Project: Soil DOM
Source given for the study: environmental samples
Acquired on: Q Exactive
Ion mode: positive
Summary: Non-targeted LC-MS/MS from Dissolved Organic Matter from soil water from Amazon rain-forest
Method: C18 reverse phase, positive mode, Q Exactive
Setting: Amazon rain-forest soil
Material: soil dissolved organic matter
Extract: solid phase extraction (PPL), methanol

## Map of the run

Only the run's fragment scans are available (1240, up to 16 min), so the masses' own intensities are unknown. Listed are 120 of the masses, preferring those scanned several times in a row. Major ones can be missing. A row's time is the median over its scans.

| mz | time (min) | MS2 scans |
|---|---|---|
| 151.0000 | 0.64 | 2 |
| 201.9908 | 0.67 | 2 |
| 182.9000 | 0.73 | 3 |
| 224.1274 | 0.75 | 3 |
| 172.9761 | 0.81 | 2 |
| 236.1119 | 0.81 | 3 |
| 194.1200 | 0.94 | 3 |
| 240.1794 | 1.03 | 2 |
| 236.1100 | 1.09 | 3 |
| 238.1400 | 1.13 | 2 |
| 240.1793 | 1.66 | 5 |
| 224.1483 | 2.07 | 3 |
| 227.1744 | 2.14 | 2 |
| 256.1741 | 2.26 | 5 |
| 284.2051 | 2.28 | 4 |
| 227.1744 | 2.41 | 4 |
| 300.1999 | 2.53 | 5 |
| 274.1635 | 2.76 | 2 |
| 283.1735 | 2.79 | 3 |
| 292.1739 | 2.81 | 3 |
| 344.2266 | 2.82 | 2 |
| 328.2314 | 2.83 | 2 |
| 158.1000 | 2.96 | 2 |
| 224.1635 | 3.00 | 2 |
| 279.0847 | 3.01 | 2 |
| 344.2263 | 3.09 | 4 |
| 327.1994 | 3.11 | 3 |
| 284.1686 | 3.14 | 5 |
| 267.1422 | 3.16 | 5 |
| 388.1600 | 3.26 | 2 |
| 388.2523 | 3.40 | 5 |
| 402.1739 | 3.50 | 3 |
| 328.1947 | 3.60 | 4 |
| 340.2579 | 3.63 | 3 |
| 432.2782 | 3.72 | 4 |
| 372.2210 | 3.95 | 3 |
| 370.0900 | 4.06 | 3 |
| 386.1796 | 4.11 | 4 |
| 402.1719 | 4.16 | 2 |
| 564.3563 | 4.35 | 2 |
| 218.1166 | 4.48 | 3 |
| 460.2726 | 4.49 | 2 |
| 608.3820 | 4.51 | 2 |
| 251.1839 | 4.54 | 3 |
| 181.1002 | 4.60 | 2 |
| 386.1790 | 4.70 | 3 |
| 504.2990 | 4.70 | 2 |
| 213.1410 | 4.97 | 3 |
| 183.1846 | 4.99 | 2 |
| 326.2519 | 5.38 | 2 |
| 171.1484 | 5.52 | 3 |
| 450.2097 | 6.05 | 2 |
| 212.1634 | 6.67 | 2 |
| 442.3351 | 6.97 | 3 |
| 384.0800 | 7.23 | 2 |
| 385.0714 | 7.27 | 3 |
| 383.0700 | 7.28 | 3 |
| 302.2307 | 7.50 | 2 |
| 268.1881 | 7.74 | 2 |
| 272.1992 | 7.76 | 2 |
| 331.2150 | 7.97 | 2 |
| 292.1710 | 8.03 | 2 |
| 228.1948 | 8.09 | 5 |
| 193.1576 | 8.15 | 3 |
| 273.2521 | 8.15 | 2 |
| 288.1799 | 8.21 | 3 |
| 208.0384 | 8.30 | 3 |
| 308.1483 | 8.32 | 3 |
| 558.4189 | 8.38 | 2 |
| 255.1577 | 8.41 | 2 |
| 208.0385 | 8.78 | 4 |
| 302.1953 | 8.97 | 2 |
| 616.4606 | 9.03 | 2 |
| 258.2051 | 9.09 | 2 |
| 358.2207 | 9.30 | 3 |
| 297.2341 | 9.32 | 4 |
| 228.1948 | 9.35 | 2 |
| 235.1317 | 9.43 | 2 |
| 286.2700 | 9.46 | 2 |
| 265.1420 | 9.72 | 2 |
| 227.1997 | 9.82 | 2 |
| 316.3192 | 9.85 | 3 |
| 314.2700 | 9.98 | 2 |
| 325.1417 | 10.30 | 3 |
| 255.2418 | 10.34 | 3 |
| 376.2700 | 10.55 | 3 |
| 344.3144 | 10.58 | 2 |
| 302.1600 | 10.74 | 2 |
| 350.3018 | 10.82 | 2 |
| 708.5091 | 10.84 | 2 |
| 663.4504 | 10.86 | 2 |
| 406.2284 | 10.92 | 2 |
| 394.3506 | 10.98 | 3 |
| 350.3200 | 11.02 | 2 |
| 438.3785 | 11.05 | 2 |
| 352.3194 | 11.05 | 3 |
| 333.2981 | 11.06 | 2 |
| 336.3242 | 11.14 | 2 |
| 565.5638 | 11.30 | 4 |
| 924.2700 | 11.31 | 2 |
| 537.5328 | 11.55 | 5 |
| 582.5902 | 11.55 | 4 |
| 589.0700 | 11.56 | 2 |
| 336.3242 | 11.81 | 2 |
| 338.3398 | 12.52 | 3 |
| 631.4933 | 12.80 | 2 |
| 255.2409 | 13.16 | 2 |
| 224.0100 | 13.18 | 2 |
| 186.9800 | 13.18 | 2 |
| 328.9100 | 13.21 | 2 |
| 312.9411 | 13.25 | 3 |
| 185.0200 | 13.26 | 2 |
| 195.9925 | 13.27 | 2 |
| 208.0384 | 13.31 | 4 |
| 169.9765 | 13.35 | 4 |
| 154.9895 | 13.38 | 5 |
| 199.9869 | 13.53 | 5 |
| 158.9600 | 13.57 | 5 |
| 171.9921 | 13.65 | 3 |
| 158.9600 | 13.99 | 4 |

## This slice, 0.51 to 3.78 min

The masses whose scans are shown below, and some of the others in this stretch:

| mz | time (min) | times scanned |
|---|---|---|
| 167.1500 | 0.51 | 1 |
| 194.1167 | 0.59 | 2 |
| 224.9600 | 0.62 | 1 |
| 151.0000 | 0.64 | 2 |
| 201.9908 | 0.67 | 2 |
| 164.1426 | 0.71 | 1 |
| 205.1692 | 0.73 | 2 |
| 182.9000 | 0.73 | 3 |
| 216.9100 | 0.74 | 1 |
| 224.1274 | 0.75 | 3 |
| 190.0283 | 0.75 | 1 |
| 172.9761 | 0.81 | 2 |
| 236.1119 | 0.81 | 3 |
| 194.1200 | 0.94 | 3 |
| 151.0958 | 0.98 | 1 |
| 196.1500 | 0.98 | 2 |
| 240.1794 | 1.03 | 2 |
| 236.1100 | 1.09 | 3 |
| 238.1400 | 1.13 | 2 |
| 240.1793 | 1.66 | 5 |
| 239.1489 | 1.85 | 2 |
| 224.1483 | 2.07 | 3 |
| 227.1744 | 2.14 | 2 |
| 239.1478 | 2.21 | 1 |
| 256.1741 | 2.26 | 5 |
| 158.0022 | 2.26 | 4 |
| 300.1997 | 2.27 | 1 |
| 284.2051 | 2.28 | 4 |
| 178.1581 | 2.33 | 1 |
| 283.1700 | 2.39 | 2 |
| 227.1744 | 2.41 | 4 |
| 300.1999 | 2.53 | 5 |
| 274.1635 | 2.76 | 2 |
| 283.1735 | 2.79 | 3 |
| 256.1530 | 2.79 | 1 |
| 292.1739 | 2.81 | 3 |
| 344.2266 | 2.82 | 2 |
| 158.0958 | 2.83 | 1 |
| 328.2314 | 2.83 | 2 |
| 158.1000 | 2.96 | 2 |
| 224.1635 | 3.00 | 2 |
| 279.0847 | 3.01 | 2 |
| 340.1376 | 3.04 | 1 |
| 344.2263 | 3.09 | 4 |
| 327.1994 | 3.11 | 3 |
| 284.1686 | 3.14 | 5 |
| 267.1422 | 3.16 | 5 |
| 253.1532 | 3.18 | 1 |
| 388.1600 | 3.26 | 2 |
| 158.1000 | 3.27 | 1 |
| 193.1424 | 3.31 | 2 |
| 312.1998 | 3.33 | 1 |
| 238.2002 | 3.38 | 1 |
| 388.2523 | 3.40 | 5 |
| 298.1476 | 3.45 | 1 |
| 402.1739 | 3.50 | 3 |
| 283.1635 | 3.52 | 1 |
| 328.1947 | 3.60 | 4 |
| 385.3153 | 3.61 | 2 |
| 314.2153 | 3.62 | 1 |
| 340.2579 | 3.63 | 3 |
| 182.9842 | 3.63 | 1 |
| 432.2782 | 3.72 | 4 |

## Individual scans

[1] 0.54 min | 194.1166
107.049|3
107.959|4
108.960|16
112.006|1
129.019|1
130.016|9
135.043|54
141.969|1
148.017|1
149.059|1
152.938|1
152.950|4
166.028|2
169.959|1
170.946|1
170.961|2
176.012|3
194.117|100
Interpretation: Ion formula C11H16NO2+; adduct and structure open.
Candidates for C11H16NO2 [M]+, with the chance of each: 0.30 (4-carboxyphenyl)methyl-trimethylazanium, C[N+](C)(C)Cc1ccc(C(=O)O)cc1 | 0.70 something else
Peaks: 194.117: precursor | 135.043: C8H7O2+ (loss of C3H9N) | 107.049: C7H7O+ (loss of C4H9NO)

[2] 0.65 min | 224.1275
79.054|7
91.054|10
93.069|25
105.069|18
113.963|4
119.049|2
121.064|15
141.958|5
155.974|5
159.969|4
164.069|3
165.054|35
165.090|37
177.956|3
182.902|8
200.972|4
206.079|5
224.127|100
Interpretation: Ion formula C12H18NO3+; adduct and structure open.
Peaks: 224.127: precursor | 165.090: C10H13O2+ (loss of C2H5NO) | 165.054: C9H9O3+ (loss of C3H9N) | 164.069: C9H10NO2+ (loss of C3H8O) | 121.064: C8H9O+ (loss of C4H9NO2) | 119.049: C8H7O+ (loss of C4H11NO2) | 105.069: C8H9+ (loss of C4H9NO3) | 93.069: C7H9+ (loss of C5H9NO3) | 91.054: C7H7+ (loss of C5H11NO3) | 79.054: C6H7+ (loss of C6H11NO3)

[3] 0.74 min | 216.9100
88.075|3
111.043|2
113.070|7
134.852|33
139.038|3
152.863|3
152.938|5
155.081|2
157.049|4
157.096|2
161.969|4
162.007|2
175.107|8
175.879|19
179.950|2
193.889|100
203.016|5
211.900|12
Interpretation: Likely inorganic or metal-containing ion.

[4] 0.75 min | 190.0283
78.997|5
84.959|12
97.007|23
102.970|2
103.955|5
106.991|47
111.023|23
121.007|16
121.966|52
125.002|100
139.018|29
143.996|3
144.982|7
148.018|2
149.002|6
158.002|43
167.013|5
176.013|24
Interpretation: Losses from the precursor: CH4O to 158.002, C5H8 to 121.966. No confident formula. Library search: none.

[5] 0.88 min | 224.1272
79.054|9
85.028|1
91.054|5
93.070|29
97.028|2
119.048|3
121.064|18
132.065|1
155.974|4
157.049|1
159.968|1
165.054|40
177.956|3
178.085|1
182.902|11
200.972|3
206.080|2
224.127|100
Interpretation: Ion formula C12H18NO3+; adduct and structure open.
Peaks: 224.127: precursor | 165.054: C9H9O3+ (loss of C3H9N) | 121.064: C8H9O+ (loss of C4H9NO2) | 119.048: C8H7O+ (loss of C4H11NO2) | 97.028: C5H5O2+ (loss of C7H13NO) | 93.070: C7H9+ (loss of C5H9NO3) | 91.054: C7H7+ (loss of C5H11NO3) | 79.054: C6H7+ (loss of C6H11NO3)

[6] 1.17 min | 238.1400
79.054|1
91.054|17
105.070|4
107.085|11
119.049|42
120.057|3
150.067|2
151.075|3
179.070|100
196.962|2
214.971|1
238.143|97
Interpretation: Ion formula C13H20NO3+; adduct and structure open.
Peaks: 238.143: precursor | 179.070: C10H11O3+ (loss of C3H9N) | 119.049: C8H7O+ (loss of C5H13NO2) | 107.085: C8H11+ (loss of C5H9NO3) | 91.054: C7H7+ (loss of C6H13NO3)

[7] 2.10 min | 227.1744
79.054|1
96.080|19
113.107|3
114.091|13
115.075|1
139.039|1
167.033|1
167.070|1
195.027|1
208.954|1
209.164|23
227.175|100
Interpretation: Ion formula C12H23N2O2+; adduct and structure open.
Peaks: 227.175: precursor | 209.164: C12H21N2O+ (loss of H2O) | 114.091: C6H12NO+ (loss of C6H11NO) | 113.107: C6H13N2+ (loss of C6H10O2) | 96.080: C6H10N+ (loss of C6H13NO2) | 79.054: C6H7+ (loss of C6H16N2O2)

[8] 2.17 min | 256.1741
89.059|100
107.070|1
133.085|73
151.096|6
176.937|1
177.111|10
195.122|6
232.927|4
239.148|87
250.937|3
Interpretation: C10H22O6, seen as [M+NH4]+; assigned to pentaethylene glycol, OCCOCCOCCOCCOCCO. Likely class: Organooxygen compounds.
Candidates for C10H22O6 [M+NH4]+, with the chance of each: 0.91 pentaethylene glycol, OCCOCCOCCOCCOCCO | 0.09 something else
Peaks: 239.148: C10H23O6+ (loss of NH3) | 195.122: C8H19O5+ (loss of C2H7NO) | 177.111: C8H17O4+ | 151.096: C6H15O4+ (loss of C4H11NO2) | 133.085: C6H13O3+ | 89.059: C4H9O2+

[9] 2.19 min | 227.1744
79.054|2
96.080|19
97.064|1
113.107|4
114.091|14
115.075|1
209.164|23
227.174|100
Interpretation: Ion formula C12H23N2O2+; adduct and structure open.
Peaks: 227.174: precursor | 209.164: C12H21N2O+ (loss of H2O) | 114.091: C6H12NO+ (loss of C6H11NO) | 113.107: C6H13N2+ (loss of C6H10O2) | 96.080: C6H10N+ (loss of C6H13NO2) | 79.054: C6H7+ (loss of C6H16N2O2)

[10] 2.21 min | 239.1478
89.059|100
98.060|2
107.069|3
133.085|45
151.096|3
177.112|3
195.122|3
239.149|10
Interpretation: Elutes with scan 8, and together they fit one molecule, C10H22O6, as [M+NH4]+ there and [M+H]+ here. So this ion is probably C10H23O6+.
Peaks: 239.149: precursor | 133.085: C6H13O3+ (loss of C4H10O3) | 89.059: C4H9O2+ (loss of C6H14O4)

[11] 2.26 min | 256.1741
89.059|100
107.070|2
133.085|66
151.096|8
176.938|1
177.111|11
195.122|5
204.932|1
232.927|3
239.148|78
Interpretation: C10H22O6, seen as [M+NH4]+; assigned to pentaethylene glycol, OCCOCCOCCOCCOCCO. Likely class: Organooxygen compounds.
Candidates for C10H22O6 [M+NH4]+, with the chance of each: 0.91 pentaethylene glycol, OCCOCCOCCOCCOCCO | 0.09 something else
Peaks: 239.148: C10H23O6+ (loss of NH3) | 195.122: C8H19O5+ (loss of C2H7NO) | 177.111: C8H17O4+ | 151.096: C6H15O4+ (loss of C4H11NO2) | 133.085: C6H13O3+ | 89.059: C4H9O2+

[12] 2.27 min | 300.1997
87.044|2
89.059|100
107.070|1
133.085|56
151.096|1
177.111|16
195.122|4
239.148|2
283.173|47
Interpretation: C12H26O7, seen as [M+NH4]+; assigned to Hexaethylene glycol, OCCOCCOCCOCCOCCOCCO. Likely class: Organooxygen compounds.
Candidates for C12H26O7 [M+NH4]+, with the chance of each: 0.95 Hexaethylene glycol, OCCOCCOCCOCCOCCOCCO | 0.05 something else
Peaks: 283.173: C12H27O7+ (loss of NH3) | 195.122: C8H19O5+ (loss of C4H11NO2) | 133.085: C6H13O3+ | 89.059: C4H9O2+

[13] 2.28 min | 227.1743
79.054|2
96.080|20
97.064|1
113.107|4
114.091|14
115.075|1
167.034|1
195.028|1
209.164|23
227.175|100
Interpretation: Ion formula C12H23N2O2+; adduct and structure open.
Peaks: 227.175: precursor | 209.164: C12H21N2O+ (loss of H2O) | 115.075: C6H11O2+ (loss of C6H12N2) | 114.091: C6H12NO+ (loss of C6H11NO) | 113.107: C6H13N2+ (loss of C6H10O2) | 96.080: C6H10N+ (loss of C6H13NO2) | 79.054: C6H7+ (loss of C6H16N2O2)

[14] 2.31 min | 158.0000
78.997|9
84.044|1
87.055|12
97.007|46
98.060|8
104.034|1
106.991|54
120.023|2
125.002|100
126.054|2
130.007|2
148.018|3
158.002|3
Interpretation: No confident formula. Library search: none.

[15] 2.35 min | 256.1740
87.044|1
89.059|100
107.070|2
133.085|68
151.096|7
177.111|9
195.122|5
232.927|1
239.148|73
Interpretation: C10H22O6, seen as [M+NH4]+; assigned to pentaethylene glycol, OCCOCCOCCOCCOCCO. Likely class: Organooxygen compounds.
Candidates for C10H22O6 [M+NH4]+, with the chance of each: 0.91 pentaethylene glycol, OCCOCCOCCOCCOCCO | 0.09 something else
Peaks: 239.148: C10H23O6+ (loss of NH3) | 195.122: C8H19O5+ (loss of C2H7NO) | 177.111: C8H17O4+ | 151.096: C6H15O4+ (loss of C4H11NO2) | 133.085: C6H13O3+ | 89.059: C4H9O2+

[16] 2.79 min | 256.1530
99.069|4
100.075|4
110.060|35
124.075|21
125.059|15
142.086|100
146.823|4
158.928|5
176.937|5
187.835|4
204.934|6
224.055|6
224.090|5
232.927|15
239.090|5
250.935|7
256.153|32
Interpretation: Tentative composition C13H22NO4+.
Peaks: 256.153: precursor | 142.086: C7H12NO2+ (loss of C6H10O2) | 125.059: C7H9O2+ (loss of C6H13NO2) | 124.075: C7H10NO+ (loss of C6H12O3) | 110.060: C6H8NO+ (loss of C7H14O3) | 100.075: C5H10NO+ (loss of C8H12O3)

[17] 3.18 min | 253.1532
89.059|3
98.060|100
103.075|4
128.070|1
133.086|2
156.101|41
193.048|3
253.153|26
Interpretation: Likely formula C13H20N2O3 ([M+H]+, ion C13H21N2O3+).
Peaks: 253.153: precursor | 156.101: C8H14NO2+ (loss of C5H7NO) | 103.075: C5H11O2+ (loss of C8H10N2O) | 98.060: C5H8NO+ (loss of C8H13NO2)

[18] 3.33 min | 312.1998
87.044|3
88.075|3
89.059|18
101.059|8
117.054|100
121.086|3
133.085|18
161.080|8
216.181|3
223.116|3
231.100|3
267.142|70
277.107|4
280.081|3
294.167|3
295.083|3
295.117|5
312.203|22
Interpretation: Likely formula C13H26O7 ([M+NH4]+, ion C13H30NO7+).
Candidates for C13H26O7 [M+NH4]+, with the chance of each: 0.08 CCOCCOCCOCCOCCOCC(=O)OC | 0.07 CCOC(=O)CCOCCOCCOCCOCCO | 0.85 something else
Peaks: 312.203: precursor | 267.142: C11H23O7+ (loss of C2H7N) | 161.080: C7H13O4+ | 133.085: C6H13O3+ (loss of C7H17NO4) | 117.054: C5H9O3+ | 101.059: C5H9O2+ | 89.059: C4H9O2+

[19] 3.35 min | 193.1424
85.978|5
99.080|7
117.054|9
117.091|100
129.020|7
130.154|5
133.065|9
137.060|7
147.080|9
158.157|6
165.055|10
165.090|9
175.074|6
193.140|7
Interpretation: Likely formula C9H20O4 ([M+H]+, ion C9H21O4+). A better scan would help confirm this.
Peaks: 193.140: precursor | 117.091: C6H13O2+ (loss of C3H8O2) | 99.080: C6H11O+

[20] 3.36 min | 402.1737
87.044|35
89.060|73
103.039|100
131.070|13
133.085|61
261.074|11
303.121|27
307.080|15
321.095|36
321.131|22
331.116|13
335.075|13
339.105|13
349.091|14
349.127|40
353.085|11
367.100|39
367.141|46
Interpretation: Tentative composition C18H28NO9+.
Peaks: 349.127: C18H21O7+ (loss of 2 H2O + NH3) | 339.105: C16H19O8+ | 331.116: C18H19O6+ | 321.131: C17H21O6+ | 321.095: C16H17O7+ | 307.080: C15H15O7+ | 303.121: C17H19O5+ | 133.085: C6H13O3+ | 131.070: C6H11O3+ | 103.039: C4H7O3+ | 89.060: C4H9O2+ | 87.044: C4H7O2+

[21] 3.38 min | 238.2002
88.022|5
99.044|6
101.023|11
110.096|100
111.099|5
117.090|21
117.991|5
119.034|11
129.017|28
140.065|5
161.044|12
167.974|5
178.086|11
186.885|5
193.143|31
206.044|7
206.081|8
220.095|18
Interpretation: Tentative composition C11H28NO4+. A better scan would help confirm this.
Peaks: 193.143: C9H21O4+ (loss of C2H7N) | 117.090: C6H13O2+ | 99.044: C5H7O2+

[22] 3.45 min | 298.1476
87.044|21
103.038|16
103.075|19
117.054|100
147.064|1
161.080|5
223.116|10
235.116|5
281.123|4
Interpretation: Tentatively COC(=O)COCCOCCOCCOCC(=O)O (C11H20O8, [M+NH4]+). Likely class: Carboxylic acids and derivatives.
Candidates for C11H20O8 [M+NH4]+, with the chance of each: 0.57 COC(=O)COCCOCCOCCOCC(=O)O | 0.43 something else
Peaks: 235.116: C10H19O6+ (loss of CH5NO2) | 223.116: C9H19O6+ (loss of C2H5NO2) | 161.080: C7H13O4+ (loss of C4H11NO4) | 117.054: C5H9O3+ (loss of C6H15NO5) | 103.075: C5H11O2+ (loss of C6H13NO6) | 103.038: C4H7O3+ (loss of C7H17NO5) | 87.044: C4H7O2+

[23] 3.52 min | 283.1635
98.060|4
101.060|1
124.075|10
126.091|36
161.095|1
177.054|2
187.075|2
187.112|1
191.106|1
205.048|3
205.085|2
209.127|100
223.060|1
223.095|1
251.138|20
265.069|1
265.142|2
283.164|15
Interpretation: Tentative composition C14H23N2O4+.
Peaks: 283.164: precursor | 251.138: C13H19N2O3+ (loss of CH4O) | 209.127: C11H17N2O2+ (loss of C3H6O2) | 126.091: C7H12NO+ (loss of C7H11NO3) | 124.075: C7H10NO+ (loss of C7H13NO3) | 98.060: C5H8NO+ (loss of C9H15NO3)

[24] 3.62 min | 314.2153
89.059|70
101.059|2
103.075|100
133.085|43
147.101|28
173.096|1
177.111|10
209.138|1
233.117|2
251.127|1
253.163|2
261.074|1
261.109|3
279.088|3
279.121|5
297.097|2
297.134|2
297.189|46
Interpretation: Likely formula C13H28O7 ([M+NH4]+, ion C13H32NO7+).
Candidates for C13H28O7 [M+NH4]+, with the chance of each: 0.46 hexaethylene glycol monomethyl ether, COCCOCCOCCOCCOCCOCCO | 0.54 something else
Peaks: 297.189: C13H29O7+ (loss of NH3) | 147.101: C7H15O3+ | 133.085: C6H13O3+ | 103.075: C5H11O2+ | 89.059: C4H9O2+

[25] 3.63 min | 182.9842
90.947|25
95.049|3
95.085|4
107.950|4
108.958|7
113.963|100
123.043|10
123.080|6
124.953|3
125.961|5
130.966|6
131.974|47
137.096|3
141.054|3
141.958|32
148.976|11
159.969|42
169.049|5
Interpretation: Likely inorganic or metal-containing ion.

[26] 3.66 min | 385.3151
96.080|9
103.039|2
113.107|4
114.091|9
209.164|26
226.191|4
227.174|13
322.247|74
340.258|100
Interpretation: Losses from the precursor: C2H7N to 340.258. Tentative formulas, best first: C20H41N4O3+ 0.80. The first would be C20H40N4O3 as [M+H]+. If C20H41N4O3+: fragment formulas: 340.258 C18H34N3O3+, 322.247 C18H32N3O2+, 227.174 C12H23N2O2+, 209.164 C12H21N2O+, 114.091 C6H12NO+, 96.080 C6H10N+. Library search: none.

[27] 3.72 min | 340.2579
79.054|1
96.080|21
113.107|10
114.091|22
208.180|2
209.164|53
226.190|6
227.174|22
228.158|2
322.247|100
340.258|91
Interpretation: Ion formula C18H34N3O3+; adduct and structure open. Likely class: Lactams.
Peaks: 340.258: precursor | 322.247: C18H32N3O2+ (loss of H2O) | 227.174: C12H23N2O2+ (loss of C6H11NO) | 226.190: C12H24N3O+ (loss of C6H10O2) | 209.164: C12H21N2O+ (loss of C6H13NO2) | 114.091: C6H12NO+ | 113.107: C6H13N2+ | 96.080: C6H10N+

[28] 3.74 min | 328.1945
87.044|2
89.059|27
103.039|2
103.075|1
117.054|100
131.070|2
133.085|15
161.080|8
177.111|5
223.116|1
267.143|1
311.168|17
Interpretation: [M+NH4]+ of C13H26O8, probably COC(=O)COCCOCCOCCOCCOCCO. Likely class: Carboxylic acids and derivatives.
Candidates for C13H26O8 [M+NH4]+, with the chance of each: 0.73 COC(=O)COCCOCCOCCOCCOCCO | 0.27 something else
Peaks: 311.168: C13H27O8+ (loss of NH3) | 177.111: C8H17O4+ (loss of C5H13NO4) | 161.080: C7H13O4+ | 133.085: C6H13O3+ (loss of C7H17NO5) | 117.054: C5H9O3+ | 89.059: C4H9O2+

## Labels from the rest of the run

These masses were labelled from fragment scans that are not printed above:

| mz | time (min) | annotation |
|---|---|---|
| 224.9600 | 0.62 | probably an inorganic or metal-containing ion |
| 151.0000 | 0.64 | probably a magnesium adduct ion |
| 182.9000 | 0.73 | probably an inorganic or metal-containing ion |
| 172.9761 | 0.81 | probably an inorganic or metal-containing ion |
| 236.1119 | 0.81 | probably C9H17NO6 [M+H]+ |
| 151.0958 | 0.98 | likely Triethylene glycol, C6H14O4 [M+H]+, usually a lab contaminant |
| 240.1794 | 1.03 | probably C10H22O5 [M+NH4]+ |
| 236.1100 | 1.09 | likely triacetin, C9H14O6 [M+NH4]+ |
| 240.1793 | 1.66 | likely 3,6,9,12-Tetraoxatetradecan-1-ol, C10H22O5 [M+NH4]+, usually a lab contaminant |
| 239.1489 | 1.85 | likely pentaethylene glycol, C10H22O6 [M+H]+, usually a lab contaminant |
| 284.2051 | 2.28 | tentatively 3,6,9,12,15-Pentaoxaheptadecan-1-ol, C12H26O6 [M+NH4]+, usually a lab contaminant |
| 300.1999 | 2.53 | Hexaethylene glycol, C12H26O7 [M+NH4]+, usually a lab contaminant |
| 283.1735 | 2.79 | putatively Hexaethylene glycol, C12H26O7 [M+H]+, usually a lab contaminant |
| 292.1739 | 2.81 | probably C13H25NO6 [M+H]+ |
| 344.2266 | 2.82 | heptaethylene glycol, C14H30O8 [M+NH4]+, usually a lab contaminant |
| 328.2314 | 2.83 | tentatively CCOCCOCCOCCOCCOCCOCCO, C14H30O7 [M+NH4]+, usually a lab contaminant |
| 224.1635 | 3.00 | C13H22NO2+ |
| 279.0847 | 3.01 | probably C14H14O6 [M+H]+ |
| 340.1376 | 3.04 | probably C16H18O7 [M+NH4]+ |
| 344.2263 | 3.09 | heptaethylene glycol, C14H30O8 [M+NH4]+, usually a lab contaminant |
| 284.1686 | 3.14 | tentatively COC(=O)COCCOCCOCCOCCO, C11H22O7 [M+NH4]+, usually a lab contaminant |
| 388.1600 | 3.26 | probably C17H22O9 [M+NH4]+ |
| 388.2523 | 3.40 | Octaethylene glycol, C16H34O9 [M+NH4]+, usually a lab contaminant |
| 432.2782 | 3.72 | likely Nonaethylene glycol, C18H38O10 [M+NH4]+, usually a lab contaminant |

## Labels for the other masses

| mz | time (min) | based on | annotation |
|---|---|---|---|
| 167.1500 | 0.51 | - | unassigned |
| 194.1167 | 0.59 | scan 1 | C11H16NO2+ |
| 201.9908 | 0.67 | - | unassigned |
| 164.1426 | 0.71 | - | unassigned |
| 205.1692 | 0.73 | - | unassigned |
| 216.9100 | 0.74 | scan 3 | probably an inorganic or metal-containing ion |
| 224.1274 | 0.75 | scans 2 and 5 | C12H18NO3+ |
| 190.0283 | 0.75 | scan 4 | unassigned |
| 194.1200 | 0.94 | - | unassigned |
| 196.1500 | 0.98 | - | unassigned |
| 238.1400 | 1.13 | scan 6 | C13H20NO3+ |
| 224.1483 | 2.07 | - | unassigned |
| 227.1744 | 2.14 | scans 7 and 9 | C12H23N2O2+ |
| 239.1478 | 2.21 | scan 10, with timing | probably [M+H]+ of the molecule that gives 256.1741 (pentaethylene glycol), usually a lab contaminant |
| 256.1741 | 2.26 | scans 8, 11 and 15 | pentaethylene glycol, C10H22O6 [M+NH4]+, usually a lab contaminant |
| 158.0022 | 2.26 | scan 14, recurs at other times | unassigned (perhaps background, or a peak's tail) |
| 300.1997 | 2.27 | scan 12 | Hexaethylene glycol, C12H26O7 [M+NH4]+, usually a lab contaminant |
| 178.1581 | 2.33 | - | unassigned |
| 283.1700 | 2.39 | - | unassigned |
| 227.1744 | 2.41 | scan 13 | C12H23N2O2+ |
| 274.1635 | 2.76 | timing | probably [M+H-H2O]+ of the molecule that gives 292.1739 (C13H25NO6) |
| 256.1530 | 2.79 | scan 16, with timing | probably [M+H-2H2O]+ of the molecule that gives 292.1739 (C13H25NO6) |
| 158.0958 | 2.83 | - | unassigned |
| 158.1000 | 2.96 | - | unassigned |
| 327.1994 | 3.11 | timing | probably [M+H]+ of the molecule that gives 344.2263 (heptaethylene glycol), usually a lab contaminant |
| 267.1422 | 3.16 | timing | probably [M+H]+ of the molecule that gives 284.1686 (tentatively COC(=O)COCCOCCOCCOCCO), usually a lab contaminant |
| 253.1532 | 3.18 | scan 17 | probably C13H20N2O3 [M+H]+ |
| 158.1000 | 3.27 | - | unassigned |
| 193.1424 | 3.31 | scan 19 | probably C9H20O4 [M+H]+ |
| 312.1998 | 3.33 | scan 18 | probably C13H26O7 [M+NH4]+ |
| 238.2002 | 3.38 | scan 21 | tentatively C11H28NO4+ |
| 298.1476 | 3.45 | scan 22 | tentatively COC(=O)COCCOCCOCCOCC(=O)O, C11H20O8 [M+NH4]+, usually a lab contaminant |
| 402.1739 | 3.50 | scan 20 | tentatively C18H28NO9+ |
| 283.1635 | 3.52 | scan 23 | tentatively C14H23N2O4+ |
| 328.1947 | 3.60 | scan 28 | likely COC(=O)COCCOCCOCCOCCOCCO, C13H26O8 [M+NH4]+, usually a lab contaminant |
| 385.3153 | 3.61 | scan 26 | unassigned |
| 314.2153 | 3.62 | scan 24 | probably C13H28O7 [M+NH4]+ |
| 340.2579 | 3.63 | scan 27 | C18H34N3O3+ |
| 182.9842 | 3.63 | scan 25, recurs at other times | probably an inorganic or metal-containing ion (perhaps background, or a peak's tail) |

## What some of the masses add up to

- At 2.26 min, 2 masses probably come from one molecule, pentaethylene glycol (C10H22O6), usually a lab contaminant: 256.1741 [M+NH4]+ and 239.1478 [M+H]+.
- At 2.81 min, 3 masses probably come from one molecule, C13H25NO6: 292.1739 [M+H]+, 274.1635 [M+H-H2O]+ and 256.1530 [M+H-2H2O]+.
- At 3.09 min, 2 masses probably come from one molecule, heptaethylene glycol (C14H30O8), usually a lab contaminant: 344.2263 [M+NH4]+ and 327.1994 [M+H]+.
- At 3.14 min, 2 masses probably come from one molecule, tentatively COC(=O)COCCOCCOCCOCCO (C11H22O7), usually a lab contaminant: 284.1686 [M+NH4]+ and 267.1422 [M+H]+.